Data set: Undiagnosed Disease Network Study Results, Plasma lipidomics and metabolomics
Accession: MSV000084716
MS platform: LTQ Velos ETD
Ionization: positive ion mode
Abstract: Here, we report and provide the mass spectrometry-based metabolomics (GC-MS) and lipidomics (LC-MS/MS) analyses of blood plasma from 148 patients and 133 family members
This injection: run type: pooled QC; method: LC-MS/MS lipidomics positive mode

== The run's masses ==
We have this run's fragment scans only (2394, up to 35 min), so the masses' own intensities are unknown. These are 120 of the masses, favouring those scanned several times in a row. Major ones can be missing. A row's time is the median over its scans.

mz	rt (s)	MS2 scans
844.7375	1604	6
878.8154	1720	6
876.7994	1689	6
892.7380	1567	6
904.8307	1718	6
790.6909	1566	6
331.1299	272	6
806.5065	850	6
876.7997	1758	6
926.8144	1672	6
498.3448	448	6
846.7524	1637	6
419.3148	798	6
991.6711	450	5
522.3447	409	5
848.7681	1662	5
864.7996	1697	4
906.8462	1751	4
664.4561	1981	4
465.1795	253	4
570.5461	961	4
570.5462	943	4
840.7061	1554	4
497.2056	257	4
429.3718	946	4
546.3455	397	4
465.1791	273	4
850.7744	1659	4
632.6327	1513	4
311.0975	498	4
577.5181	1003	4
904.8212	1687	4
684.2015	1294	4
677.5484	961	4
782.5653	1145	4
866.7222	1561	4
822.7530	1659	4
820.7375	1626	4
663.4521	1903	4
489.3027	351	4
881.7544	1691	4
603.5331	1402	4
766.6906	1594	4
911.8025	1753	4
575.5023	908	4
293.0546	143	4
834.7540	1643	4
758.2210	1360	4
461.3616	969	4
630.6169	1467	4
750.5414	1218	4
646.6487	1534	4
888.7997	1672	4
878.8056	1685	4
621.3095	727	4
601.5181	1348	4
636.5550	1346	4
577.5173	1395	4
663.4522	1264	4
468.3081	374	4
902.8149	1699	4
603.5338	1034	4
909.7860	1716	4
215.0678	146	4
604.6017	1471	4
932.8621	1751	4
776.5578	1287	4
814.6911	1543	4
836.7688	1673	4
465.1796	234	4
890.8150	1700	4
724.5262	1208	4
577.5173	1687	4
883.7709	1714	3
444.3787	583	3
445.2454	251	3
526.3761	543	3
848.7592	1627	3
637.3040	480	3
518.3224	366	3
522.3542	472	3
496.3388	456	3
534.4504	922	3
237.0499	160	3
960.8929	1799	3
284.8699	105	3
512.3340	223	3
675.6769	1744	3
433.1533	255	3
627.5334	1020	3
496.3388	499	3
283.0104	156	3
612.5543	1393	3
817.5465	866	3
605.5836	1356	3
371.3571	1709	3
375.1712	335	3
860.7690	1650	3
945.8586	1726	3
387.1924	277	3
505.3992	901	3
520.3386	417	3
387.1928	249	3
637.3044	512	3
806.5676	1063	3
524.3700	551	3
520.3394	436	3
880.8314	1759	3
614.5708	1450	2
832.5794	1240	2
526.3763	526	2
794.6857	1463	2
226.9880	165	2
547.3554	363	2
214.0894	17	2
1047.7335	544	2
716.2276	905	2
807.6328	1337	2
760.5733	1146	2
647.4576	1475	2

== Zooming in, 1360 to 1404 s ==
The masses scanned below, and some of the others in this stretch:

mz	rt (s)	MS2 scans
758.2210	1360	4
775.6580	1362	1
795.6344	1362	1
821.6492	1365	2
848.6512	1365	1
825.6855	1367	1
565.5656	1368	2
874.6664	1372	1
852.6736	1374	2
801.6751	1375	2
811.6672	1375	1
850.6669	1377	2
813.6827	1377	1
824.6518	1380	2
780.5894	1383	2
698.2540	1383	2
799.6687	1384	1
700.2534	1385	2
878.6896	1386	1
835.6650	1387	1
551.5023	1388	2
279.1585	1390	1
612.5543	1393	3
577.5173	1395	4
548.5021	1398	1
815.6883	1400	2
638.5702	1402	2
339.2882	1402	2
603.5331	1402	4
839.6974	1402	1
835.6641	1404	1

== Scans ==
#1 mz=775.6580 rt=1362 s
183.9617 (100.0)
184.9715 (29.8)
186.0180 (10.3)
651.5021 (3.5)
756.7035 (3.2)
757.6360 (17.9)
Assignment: Best ion formula, uncertain: C44H90N2O6P+. What was isolated is the M+2 isotope of that ion.

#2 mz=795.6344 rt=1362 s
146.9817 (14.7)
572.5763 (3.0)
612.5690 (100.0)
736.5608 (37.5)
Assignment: C44H89N2NaO6P+; most likely C44H89N2O6P as [M+Na]+. No structure assigned.
Assigned peaks: 146.9817: C2H5NaO4P+; 736.5608: C41H80NNaO6P+ (loss of C3H9N)

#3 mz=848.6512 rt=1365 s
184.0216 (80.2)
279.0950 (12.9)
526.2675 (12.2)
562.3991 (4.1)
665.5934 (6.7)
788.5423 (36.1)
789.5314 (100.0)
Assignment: Best ion formula, uncertain: C50H91NO7P+. This scan alone may not settle the call. Some main peaks are unassigned, so the spectrum may be mixed.

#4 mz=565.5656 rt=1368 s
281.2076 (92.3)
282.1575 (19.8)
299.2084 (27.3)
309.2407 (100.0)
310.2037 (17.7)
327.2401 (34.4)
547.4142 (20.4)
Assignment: The ion is C36H73N2O2+. This scan alone may not settle the call. Some main peaks are unassigned, so the spectrum may be mixed.

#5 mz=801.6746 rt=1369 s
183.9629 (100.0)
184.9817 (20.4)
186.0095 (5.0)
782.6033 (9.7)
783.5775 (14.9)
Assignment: Best ion formula, uncertain: C46H92N2O6P+. What was isolated is the M+2 isotope of that ion.

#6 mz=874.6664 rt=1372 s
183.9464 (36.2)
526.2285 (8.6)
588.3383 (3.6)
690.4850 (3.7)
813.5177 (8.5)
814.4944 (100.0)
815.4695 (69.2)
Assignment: Best ion formula, uncertain: C52H93NO7P+. This scan alone may not settle the call. Some main peaks are unassigned, so the spectrum may be mixed.

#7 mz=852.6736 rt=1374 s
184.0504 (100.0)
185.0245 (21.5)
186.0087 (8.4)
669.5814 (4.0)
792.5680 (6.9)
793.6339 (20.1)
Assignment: Likely the lipid PC O-42:5 (C50H92NO7P, [M+H]+). What was isolated is the M+2 isotope of that ion.

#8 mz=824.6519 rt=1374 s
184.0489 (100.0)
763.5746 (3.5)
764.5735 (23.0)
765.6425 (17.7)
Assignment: C48H91NO7P+; most likely C48H92NO8P as [M+H-H2O]+. No structure assigned. This scan alone may not settle the call.
Assigned peaks: 764.5735: C45H81O7P+•

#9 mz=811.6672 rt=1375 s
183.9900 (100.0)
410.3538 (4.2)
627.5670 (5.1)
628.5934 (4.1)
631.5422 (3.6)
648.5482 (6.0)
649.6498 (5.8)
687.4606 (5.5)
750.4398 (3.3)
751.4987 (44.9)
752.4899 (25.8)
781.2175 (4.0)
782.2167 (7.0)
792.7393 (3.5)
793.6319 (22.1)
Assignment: Best ion formula, uncertain: C47H92N2O6P+. This scan alone may not settle the call. Some main peaks are unassigned, so the spectrum may be mixed.

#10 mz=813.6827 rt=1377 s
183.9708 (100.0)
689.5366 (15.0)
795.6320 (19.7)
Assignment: The ion is C47H94N2O6P+. This scan alone may not settle the call. Some main peaks are unassigned, so the spectrum may be mixed.

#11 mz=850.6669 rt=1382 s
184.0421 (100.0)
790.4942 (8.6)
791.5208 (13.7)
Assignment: Best ion formula, uncertain: C50H93NO7P+.

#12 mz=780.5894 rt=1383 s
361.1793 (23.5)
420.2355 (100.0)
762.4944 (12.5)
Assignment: Best ion formula, uncertain: C45H83NO7P+. This scan alone may not settle the call.

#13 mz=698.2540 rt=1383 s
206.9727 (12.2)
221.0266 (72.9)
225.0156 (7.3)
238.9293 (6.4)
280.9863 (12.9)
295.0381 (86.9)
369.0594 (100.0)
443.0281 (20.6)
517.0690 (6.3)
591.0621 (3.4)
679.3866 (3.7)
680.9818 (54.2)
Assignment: Reads as siloxane background ion. This scan alone may not settle the call.

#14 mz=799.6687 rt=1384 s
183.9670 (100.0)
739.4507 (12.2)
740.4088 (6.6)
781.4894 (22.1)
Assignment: The ion is C46H92N2O6P+. This scan alone may not settle the call.

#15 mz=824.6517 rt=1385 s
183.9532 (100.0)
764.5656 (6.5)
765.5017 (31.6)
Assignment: Best ion formula, uncertain: C48H91NO7P+. This scan alone may not settle the call. Some main peaks are unassigned, so the spectrum may be mixed.

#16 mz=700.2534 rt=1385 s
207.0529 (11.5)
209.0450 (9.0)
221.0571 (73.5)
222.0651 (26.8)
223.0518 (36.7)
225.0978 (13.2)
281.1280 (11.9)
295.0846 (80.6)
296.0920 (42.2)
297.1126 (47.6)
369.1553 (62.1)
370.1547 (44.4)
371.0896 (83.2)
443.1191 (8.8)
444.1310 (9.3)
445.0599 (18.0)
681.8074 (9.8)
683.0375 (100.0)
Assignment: Reads as siloxane background ion. This scan alone may not settle the call.

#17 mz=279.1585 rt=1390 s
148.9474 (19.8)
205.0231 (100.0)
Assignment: The ion is C16H23O4+. This scan alone may not settle the call. Some main peaks are unassigned, so the spectrum may be mixed.

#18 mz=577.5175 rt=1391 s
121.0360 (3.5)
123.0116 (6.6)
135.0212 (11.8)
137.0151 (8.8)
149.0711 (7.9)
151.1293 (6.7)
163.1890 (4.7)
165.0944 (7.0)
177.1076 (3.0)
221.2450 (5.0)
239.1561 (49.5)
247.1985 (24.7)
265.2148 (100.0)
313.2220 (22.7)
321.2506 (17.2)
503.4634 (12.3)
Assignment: Best ion formula, uncertain: C37H69O4+. This scan alone may not settle the call.

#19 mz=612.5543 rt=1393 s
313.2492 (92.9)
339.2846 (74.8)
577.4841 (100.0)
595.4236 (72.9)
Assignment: Best ion formula, uncertain: C37H74NO5+. Some main peaks are unassigned, so the spectrum may be mixed.

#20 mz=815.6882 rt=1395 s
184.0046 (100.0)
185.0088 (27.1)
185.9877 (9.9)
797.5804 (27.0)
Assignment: Best ion formula, uncertain: C47H94N2O6P+. What was isolated is the M+2 isotope of that ion.

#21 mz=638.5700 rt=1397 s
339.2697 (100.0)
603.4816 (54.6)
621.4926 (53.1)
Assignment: Best ion formula, uncertain: C39H76NO5+. Some main peaks are unassigned, so the spectrum may be mixed.

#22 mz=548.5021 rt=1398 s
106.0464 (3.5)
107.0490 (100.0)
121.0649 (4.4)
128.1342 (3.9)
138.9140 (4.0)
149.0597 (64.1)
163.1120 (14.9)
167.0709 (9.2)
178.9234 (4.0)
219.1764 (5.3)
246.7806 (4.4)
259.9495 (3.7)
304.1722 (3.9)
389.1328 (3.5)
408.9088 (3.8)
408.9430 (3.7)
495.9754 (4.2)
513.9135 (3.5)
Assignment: Likely Irganox 1076, CCCCCCCCCCCCCCCCCCOC(=O)CCc1cc(C(C)(C)C)c(O)c(C(C)(C)C)c1 or a close isomer (C35H62O3, [M+NH4]+). Likely class: Fatty Acyls.
Assigned peaks: 107.0490: C7H7O+; 121.0649: C8H9O+; 149.0597: C9H9O2+; 163.1120: C11H15O+; 167.0709: C9H11O3+

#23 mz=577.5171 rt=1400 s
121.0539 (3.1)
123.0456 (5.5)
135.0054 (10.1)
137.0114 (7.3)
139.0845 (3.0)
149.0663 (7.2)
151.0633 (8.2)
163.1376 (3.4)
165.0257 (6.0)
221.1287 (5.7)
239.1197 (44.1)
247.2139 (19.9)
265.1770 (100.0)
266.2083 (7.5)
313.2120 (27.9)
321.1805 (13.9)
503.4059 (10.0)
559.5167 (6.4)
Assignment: The ion is C37H69O4+. This scan alone may not settle the call. Some main peaks are unassigned, so the spectrum may be mixed.

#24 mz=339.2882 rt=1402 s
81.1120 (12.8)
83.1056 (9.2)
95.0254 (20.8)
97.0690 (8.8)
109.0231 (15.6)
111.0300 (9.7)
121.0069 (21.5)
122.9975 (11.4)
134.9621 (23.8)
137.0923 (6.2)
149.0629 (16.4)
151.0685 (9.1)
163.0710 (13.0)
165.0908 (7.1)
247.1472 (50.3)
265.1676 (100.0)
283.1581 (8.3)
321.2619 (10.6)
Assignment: The ion is C21H39O3+. This scan alone may not settle the call. Some main peaks are unassigned, so the spectrum may be mixed.

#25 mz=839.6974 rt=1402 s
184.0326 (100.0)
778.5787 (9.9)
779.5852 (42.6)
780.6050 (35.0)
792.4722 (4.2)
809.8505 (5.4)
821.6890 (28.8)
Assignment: The ion is C49H96N2O6P+. This scan alone may not settle the call.

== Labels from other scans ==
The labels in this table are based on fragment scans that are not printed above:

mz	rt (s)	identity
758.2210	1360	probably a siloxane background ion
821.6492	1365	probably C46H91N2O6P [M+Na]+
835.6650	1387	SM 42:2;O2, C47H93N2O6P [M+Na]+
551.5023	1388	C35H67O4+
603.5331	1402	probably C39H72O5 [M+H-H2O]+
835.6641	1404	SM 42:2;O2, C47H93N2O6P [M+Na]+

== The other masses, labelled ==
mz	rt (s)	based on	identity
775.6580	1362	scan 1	perhaps an isotope peak of C44H90N2O6P+
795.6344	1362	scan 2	probably C44H89N2O6P [M+Na]+
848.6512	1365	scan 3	tentatively C50H91NO7P+ (the spectrum may be mixed)
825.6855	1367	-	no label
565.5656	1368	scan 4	probably C36H73N2O2+ (the spectrum may be mixed)
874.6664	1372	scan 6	tentatively C52H93NO7P+ (the spectrum may be mixed)
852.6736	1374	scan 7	perhaps an isotope peak of C50H93NO7P+
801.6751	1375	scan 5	perhaps an isotope peak of C46H92N2O6P+
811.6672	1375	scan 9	tentatively C47H92N2O6P+ (the spectrum may be mixed)
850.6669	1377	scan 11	tentatively C50H93NO7P+
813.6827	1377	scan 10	probably C47H94N2O6P+ (the spectrum may be mixed)
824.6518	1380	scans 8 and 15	probably C48H92NO8P [M+H-H2O]+
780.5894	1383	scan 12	tentatively C45H83NO7P+
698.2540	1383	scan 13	probably a siloxane background ion
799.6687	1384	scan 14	probably C46H92N2O6P+
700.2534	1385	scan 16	probably a siloxane background ion
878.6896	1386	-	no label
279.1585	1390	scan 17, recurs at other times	probably C16H23O4+ (the spectrum may be mixed) (perhaps background, or a peak's tail)
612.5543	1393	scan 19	tentatively C37H74NO5+ (the spectrum may be mixed)
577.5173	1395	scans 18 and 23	tentatively C37H69O4+
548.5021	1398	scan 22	likely Irganox 1076 or an isomer, C35H62O3 [M+NH4]+, usually a lab contaminant
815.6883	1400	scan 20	perhaps an isotope peak of C47H94N2O6P+
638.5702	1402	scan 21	tentatively C39H76NO5+ (the spectrum may be mixed)
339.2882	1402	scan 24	probably C21H39O3+ (the spectrum may be mixed)
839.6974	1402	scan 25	probably C49H96N2O6P+